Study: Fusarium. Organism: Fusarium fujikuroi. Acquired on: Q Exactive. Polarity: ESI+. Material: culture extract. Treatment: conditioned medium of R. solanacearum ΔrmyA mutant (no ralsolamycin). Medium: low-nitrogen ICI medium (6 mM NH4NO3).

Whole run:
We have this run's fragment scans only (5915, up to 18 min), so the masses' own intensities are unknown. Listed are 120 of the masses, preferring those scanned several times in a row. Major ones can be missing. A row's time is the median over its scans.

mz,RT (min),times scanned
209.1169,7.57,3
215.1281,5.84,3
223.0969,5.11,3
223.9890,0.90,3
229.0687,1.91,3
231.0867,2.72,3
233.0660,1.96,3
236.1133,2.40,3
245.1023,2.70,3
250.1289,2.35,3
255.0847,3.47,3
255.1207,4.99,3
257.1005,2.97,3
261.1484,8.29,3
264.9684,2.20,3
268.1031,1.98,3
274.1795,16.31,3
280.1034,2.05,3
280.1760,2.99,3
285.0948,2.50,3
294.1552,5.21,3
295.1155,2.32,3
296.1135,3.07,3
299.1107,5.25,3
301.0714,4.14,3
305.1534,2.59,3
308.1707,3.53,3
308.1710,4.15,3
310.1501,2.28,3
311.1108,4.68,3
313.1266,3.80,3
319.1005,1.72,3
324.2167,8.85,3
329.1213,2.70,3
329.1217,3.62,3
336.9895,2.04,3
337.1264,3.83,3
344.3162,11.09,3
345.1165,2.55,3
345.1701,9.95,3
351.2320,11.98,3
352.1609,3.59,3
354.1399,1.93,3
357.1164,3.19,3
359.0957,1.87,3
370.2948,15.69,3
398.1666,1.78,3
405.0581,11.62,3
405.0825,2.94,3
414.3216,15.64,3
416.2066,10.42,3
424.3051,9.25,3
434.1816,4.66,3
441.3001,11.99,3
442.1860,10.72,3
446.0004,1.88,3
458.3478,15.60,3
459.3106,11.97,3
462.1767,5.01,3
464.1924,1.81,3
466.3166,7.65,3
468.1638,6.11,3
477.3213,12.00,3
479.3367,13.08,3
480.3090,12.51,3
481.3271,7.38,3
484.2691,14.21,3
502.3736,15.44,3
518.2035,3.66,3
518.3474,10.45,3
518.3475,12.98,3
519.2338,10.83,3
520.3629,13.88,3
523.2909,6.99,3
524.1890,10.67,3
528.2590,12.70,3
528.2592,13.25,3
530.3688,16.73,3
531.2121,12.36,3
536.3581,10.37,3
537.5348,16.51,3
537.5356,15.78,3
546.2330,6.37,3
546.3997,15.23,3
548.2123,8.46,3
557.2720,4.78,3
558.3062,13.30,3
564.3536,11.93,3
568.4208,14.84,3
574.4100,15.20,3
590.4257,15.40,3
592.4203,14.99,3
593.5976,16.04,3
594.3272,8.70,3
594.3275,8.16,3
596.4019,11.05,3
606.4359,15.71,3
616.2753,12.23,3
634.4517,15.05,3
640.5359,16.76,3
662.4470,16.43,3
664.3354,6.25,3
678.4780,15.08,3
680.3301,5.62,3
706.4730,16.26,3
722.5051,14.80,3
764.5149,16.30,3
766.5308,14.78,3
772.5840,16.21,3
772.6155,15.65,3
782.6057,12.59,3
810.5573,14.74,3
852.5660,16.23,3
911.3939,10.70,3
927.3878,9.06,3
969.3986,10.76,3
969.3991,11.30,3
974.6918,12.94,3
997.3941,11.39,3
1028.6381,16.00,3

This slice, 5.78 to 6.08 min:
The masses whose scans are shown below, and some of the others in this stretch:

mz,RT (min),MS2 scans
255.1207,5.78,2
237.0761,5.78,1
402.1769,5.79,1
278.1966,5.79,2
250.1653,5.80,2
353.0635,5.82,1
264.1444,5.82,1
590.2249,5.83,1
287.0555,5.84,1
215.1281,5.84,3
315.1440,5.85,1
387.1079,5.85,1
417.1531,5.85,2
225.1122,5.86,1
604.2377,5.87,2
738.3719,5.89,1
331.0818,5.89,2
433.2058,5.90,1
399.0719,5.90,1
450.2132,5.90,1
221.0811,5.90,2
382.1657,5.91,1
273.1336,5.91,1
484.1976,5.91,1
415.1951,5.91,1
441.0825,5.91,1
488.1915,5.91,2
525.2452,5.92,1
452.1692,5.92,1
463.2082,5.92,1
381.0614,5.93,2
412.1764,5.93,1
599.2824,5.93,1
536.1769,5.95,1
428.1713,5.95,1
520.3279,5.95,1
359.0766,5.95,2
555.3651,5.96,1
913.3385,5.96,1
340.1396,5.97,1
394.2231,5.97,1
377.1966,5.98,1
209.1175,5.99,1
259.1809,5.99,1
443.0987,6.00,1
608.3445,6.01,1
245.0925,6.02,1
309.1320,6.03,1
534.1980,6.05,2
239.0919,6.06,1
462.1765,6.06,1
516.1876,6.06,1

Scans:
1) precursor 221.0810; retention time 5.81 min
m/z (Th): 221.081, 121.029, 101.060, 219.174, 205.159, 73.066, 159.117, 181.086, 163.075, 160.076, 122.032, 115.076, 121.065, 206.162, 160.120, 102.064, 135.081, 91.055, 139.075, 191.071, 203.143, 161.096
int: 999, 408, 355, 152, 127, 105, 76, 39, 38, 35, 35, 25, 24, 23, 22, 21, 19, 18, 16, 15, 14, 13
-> C12H13O4+; most likely C12H12O4 as [M+H]+. No structure assigned. This scan alone may not settle the call.
Peaks:
  m/z 73.066 C4H9O+
  m/z 91.055 C7H7+
  m/z 101.060 C5H9O2+
  m/z 121.029 C7H5O2+
  m/z 121.065 C8H9O+
  m/z 135.081 C9H11O+ loss of C3H2O3
  m/z 163.075 C10H11O2+ loss of C2H2O2
  m/z 221.081 C12H13O4+ (precursor)

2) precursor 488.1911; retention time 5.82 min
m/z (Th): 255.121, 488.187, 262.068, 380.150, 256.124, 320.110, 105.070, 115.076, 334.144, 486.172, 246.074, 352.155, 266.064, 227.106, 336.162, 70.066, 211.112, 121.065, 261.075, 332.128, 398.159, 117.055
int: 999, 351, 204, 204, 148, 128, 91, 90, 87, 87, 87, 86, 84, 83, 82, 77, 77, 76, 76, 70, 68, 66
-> By mass alone: 121.065 C8H9O+, 117.055 C5H9O3+, 115.076 C6H11O2+, 105.070 C8H9+, 70.066 C4H8N+.

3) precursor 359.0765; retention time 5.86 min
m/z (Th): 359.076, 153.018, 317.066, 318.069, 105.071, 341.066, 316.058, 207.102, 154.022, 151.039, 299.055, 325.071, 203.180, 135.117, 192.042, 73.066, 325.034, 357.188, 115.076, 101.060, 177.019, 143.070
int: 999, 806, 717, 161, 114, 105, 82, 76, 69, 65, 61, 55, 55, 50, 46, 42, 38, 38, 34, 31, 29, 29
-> Ion formula probably C18H15O8+.
Peaks:
  m/z 105.071 C8H9+
  m/z 151.039 C8H7O3+
  m/z 153.018 C7H5O4+
  m/z 316.058 C16H12O7+•
  m/z 317.066 C16H13O7+ loss of C2H2O
  m/z 325.034 C17H9O7+
  m/z 341.066 C18H13O7+ loss of H2O
  m/z 359.076 C18H15O8+ (precursor)

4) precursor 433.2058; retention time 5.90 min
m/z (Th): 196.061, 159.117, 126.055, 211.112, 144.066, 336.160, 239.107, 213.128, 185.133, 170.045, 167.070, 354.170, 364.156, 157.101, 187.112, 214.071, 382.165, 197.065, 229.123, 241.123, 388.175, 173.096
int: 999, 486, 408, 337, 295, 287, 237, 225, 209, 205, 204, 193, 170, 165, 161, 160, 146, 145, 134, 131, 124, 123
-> Probably not a sample metabolite as such: calcium adduct ion, CaC15H36N3O7Na+.

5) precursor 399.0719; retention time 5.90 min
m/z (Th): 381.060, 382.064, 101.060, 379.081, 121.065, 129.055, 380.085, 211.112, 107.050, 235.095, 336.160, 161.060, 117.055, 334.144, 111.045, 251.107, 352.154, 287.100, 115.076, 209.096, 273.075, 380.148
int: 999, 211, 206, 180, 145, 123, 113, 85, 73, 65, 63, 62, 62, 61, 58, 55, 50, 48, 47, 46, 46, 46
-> By mass alone: 129.055 C6H9O3+, 121.065 C8H9O+, 117.055 C5H9O3+, 111.045 C6H7O2+, 107.050 C7H7O+, 101.060 C5H9O2+.

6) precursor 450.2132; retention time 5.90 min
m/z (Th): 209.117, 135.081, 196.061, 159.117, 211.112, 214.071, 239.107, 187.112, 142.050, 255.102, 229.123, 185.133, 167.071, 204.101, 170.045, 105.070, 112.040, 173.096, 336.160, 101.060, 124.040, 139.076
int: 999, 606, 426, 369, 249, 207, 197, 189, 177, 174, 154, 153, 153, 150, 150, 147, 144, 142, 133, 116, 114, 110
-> By mass alone: 159.117 C12H15+, 142.050 C6H8NO3+, 135.081 C9H11O+, 124.040 C6H6NO2+, 112.040 C5H6NO2+, 105.070 C8H9+, 101.060 C5H9O2+. Ranked ion formulas (unconfirmed): C23H32NO8+ 0.30.

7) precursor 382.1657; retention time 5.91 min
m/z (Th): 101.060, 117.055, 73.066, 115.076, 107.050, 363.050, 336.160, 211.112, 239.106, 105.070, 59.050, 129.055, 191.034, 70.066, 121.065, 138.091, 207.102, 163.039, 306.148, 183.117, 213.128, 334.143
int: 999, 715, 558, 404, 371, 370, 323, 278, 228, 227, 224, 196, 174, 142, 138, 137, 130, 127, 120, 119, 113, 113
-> By mass alone: 129.055 C6H9O3+, 121.065 C8H9O+, 117.055 C5H9O3+, 115.076 C6H11O2+, 107.050 C7H7O+, 105.070 C8H9+, 101.060 C5H9O2+.

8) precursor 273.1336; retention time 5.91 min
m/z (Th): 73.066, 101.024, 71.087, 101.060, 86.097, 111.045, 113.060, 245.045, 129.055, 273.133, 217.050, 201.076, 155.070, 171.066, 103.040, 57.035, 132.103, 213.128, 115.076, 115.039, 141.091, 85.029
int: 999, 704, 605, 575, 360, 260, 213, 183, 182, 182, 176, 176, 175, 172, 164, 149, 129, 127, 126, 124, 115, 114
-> Precursor loses C5H8O4 to 141.091. By mass alone: 132.103 C6H14NO2+, 129.055 C6H9O3+, 115.076 C6H11O2+, 115.039 C5H7O3+, 113.060 C6H9O2+, 111.045 C6H7O2+, 103.040 C4H7O3+, 101.060 C5H9O2+, 101.024 C4H5O3+, 86.097 C5H12N+, 85.029 C4H5O2+. Commonly read as 86.097 (leucine or isoleucine immonium), though other structures fit.

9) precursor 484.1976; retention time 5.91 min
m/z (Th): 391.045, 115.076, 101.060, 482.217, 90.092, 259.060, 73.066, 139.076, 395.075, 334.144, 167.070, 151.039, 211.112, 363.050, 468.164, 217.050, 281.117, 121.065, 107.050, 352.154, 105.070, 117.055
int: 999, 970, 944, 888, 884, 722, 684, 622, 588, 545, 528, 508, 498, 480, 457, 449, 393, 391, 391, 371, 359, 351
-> By mass alone: 121.065 C8H9O+, 117.055 C5H9O3+, 115.076 C6H11O2+, 107.050 C7H7O+, 105.070 C8H9+, 101.060 C5H9O2+, 90.092 C4H12NO+, 73.066 C4H9O+.

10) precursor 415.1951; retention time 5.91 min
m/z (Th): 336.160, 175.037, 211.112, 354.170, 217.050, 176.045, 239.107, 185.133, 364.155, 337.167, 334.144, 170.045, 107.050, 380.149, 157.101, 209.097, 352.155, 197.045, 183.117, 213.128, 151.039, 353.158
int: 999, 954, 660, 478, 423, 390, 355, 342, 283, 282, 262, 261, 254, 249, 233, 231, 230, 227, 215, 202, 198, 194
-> By mass alone: 157.101 C12H13+, 107.050 C7H7O+.

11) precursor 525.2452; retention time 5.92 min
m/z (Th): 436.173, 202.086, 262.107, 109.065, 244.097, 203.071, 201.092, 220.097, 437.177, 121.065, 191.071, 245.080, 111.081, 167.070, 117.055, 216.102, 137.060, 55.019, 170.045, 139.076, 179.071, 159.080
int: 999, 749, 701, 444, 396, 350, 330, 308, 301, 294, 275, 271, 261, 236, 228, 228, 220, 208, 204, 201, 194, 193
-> By mass alone: 121.065 C8H9O+, 117.055 C5H9O3+, 111.081 C7H11O+, 109.065 C7H9O+.

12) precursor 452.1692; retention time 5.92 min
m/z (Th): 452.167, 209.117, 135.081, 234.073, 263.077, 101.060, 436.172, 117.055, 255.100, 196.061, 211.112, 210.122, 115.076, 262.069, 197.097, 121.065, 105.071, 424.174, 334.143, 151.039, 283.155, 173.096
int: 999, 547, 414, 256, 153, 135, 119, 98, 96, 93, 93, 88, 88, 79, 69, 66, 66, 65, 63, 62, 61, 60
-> By mass alone: 135.081 C9H11O+, 121.065 C8H9O+, 117.055 C5H9O3+, 115.076 C6H11O2+, 105.071 C8H9+, 101.060 C5H9O2+. Ranked ion formulas (unconfirmed): C17H30N3O9S+ 0.32.

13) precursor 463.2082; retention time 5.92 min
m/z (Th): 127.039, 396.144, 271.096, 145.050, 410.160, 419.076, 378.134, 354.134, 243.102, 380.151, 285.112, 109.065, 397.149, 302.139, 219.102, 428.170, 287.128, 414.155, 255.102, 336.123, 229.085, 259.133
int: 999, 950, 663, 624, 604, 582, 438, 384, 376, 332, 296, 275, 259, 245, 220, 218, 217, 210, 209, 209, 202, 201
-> Ion formula probably C23H31N2O8+. Another ion of the same compound would help confirm this.
Peaks:
  m/z 109.065 C7H9O+
  m/z 127.039 C6H7O3+
  m/z 145.050 C6H9O4+
  m/z 219.102 C13H15O3+
  m/z 243.102 C15H15O3+
  m/z 255.102 C16H15O3+
  m/z 259.133 C16H19O3+
  m/z 271.096 C16H15O4+
  m/z 287.128 C17H19O4+
  m/z 302.139 C17H20NO4+
  m/z 336.123 C20H18NO4+
  m/z 354.134 C20H20NO5+
  m/z 378.134 C22H20NO5+
  m/z 380.151 C22H22NO5+
  m/z 396.144 C22H22NO6+
  m/z 410.160 C23H24NO6+ loss of 2 H2O + NH3
  m/z 414.155 C22H24NO7+
  m/z 428.170 C23H26NO7+ loss of H2O + NH3

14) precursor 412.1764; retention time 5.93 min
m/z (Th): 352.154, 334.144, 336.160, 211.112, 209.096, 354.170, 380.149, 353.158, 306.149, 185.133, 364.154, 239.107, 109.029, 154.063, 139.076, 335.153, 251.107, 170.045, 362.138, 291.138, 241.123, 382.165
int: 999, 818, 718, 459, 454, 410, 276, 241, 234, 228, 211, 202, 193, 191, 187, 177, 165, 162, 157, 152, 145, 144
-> Likely metal adduct ion.

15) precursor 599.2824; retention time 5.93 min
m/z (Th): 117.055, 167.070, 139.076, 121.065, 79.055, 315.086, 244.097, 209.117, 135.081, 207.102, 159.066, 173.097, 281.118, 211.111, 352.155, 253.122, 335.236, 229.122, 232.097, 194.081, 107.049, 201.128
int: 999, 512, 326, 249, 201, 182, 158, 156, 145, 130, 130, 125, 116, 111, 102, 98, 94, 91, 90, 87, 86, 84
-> By mass alone: 135.081 C9H11O+, 121.065 C8H9O+, 117.055 C5H9O3+, 107.049 C7H7O+, 79.055 C6H7+.

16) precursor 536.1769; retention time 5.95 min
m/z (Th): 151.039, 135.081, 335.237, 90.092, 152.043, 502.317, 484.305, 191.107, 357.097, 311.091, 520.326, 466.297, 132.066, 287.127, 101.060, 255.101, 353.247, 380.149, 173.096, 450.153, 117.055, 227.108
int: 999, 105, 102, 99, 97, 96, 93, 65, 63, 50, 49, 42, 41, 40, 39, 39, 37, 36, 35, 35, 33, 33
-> By mass alone: 135.081 C9H11O+, 90.092 C4H12NO+.

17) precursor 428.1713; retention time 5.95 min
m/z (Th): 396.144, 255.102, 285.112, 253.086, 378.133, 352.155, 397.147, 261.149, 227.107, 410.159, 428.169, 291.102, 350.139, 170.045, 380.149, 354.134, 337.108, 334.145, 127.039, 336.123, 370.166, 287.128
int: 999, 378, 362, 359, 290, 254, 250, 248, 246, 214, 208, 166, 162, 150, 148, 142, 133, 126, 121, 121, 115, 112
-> Ion formula probably C23H26NO7+. Another ion of the same compound would help confirm this.
Peaks:
  m/z 127.039 C6H7O3+
  m/z 170.045 C7H8NO4+
  m/z 227.107 C15H15O2+
  m/z 253.086 C16H13O3+
  m/z 255.102 C16H15O3+
  m/z 261.149 C16H21O3+
  m/z 285.112 C17H17O4+
  m/z 287.128 C17H19O4+
  m/z 291.102 C19H15O3+
  m/z 334.145 C21H20NO3+ loss of C2H6O4
  m/z 336.123 C17H20O7+•
  m/z 337.108 C20H17O5+ loss of C3H9NO2
  m/z 350.139 C21H20NO4+ loss of C2H6O3
  m/z 352.155 C21H22NO4+ loss of C2H4O3
  m/z 354.134 C20H20NO5+ loss of C3H6O2
  m/z 370.166 C21H24NO5+ loss of C2H2O2
  m/z 378.133 C22H20NO5+
  m/z 396.144 C22H22NO6+ loss of CH4O
  m/z 428.169 C23H26NO7+ (precursor)

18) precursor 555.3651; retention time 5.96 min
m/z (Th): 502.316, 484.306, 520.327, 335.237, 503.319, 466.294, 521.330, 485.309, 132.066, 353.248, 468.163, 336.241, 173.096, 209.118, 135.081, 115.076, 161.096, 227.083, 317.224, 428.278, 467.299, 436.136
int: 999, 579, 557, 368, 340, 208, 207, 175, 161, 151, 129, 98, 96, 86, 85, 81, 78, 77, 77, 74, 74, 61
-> C29H51N2O8+; most likely C29H47NO8 as [M+NH4]+. No structure assigned. Class: Steroids and steroid derivatives.
Peaks:
  m/z 115.076 C6H11O2+
  m/z 132.066 C5H10NO3+
  m/z 135.081 C9H11O+
  m/z 161.096 C11H13O+
  m/z 173.096 C12H13O+
  m/z 209.118 C12H17O3+
  m/z 317.224 C19H29N2O2+
  m/z 466.294 C26H42O7+•
  m/z 484.306 C29H42NO5+
  m/z 502.316 C29H44NO6+ loss of 2 H2O + NH3
  m/z 520.327 C29H46NO7+ loss of H2O + NH3
Possible structures for C29H47NO8 [M+NH4]+ (probability):
  CC(CCC(=O)NCC(=O)OCC(O)CO)C1CCC2C3C(=O)CC4CC(O)CCC4(C)C3CC(O)C12C (in silico), p=0.16
  other, p=0.84

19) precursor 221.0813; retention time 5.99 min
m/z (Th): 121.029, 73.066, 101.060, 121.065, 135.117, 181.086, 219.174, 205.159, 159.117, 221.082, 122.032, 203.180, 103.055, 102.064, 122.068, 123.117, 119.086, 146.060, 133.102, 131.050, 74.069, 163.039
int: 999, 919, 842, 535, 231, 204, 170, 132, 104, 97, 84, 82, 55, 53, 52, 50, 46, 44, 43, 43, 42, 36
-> C12H13O4+; most likely C12H12O4 as [M+H]+. No structure assigned.
Peaks:
  m/z 73.066 C4H9O+
  m/z 101.060 C5H9O2+
  m/z 103.055 C8H7+
  m/z 119.086 C9H11+
  m/z 121.029 C7H5O2+
  m/z 121.065 C8H9O+
  m/z 131.050 C9H7O+ loss of C3H6O3
  m/z 133.102 C10H13+ loss of C2O4
  m/z 221.082 C12H13O4+ (precursor)

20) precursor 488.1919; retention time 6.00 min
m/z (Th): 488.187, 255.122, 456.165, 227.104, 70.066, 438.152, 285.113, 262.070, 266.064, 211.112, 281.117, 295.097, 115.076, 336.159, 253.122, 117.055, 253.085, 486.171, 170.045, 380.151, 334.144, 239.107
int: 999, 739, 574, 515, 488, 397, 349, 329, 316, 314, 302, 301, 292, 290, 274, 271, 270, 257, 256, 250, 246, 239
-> Precursor loses C8H13NO5 to 285.113. By mass alone: 117.055 C5H9O3+, 115.076 C6H11O2+.

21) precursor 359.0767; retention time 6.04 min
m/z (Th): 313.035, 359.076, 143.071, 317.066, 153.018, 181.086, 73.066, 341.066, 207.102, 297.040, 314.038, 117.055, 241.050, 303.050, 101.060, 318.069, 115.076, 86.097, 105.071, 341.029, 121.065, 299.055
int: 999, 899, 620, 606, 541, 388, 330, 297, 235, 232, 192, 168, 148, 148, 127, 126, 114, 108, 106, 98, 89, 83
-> Level 4: C18H15O8+.
Peaks:
  m/z 105.071 C8H9+
  m/z 121.065 C8H9O+
  m/z 153.018 C7H5O4+
  m/z 241.050 C14H9O4+
  m/z 297.040 C16H9O6+ loss of C2H6O2
  m/z 299.055 C16H11O6+ loss of C2H4O2
  m/z 303.050 C15H11O7+ loss of C3H4O
  m/z 313.035 C16H9O7+ loss of C2H6O
  m/z 317.066 C16H13O7+ loss of C2H2O
  m/z 341.066 C18H13O7+ loss of H2O
  m/z 359.076 C18H15O8+ (precursor)

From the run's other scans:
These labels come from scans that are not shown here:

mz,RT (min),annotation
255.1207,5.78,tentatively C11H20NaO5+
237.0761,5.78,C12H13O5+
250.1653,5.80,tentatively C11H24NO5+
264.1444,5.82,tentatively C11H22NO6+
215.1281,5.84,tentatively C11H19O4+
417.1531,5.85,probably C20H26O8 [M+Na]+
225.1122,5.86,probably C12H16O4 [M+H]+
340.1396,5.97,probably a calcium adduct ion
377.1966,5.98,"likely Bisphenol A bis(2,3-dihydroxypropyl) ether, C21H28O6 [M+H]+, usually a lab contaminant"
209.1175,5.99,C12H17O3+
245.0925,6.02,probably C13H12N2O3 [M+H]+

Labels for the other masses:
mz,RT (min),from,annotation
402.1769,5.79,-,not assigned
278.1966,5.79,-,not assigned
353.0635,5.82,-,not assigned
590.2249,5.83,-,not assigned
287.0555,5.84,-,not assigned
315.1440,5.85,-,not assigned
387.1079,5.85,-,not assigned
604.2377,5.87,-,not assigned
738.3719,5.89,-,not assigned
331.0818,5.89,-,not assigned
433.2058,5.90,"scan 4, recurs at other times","probably a calcium adduct ion (perhaps background, or a peak's tail)"
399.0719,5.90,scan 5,not assigned
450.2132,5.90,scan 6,not assigned
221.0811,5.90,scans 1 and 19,probably C12H12O4 [M+H]+
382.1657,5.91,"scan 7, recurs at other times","not assigned (perhaps background, or a peak's tail)"
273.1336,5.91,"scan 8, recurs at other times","not assigned (perhaps background, or a peak's tail)"
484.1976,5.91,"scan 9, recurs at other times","not assigned (perhaps background, or a peak's tail)"
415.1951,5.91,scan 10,not assigned
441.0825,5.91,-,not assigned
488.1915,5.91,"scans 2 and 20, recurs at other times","not assigned (perhaps background, or a peak's tail)"
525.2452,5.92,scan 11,not assigned
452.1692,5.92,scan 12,not assigned
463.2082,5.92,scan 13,tentatively C23H31N2O8+
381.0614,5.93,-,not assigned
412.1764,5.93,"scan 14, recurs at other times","probably a metal adduct ion (perhaps background, or a peak's tail)"
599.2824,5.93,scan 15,not assigned
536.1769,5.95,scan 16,not assigned
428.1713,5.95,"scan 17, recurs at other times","tentatively C23H26NO7+ (perhaps background, or a peak's tail)"
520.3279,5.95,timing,probably [M+H-H2O]+ of the molecule that gives 555.3651 (C29H47NO8)
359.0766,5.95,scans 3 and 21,tentatively C18H15O8+
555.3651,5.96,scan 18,probably C29H47NO8 [M+NH4]+
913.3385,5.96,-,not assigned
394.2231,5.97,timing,"probably [M+NH4]+ of the molecule that gives 377.1966 (likely Bisphenol A bis(2,3-dihydroxypropyl) ether), usually a lab contaminant"
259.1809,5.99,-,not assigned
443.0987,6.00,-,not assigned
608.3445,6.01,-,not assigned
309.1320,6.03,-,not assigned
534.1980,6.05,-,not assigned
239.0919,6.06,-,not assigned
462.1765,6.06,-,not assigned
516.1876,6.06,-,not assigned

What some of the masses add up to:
- At 5.96 min, 2 masses probably come from one molecule, C29H47NO8: 555.3651 [M+NH4]+ and 520.3279 [M+H-H2O]+.
- At 5.98 min, 2 masses probably come from one molecule, likely Bisphenol A bis(2,3-dihydroxypropyl) ether (C21H28O6), usually a lab contaminant: 377.1966 [M+H]+ and 394.2231 [M+NH4]+.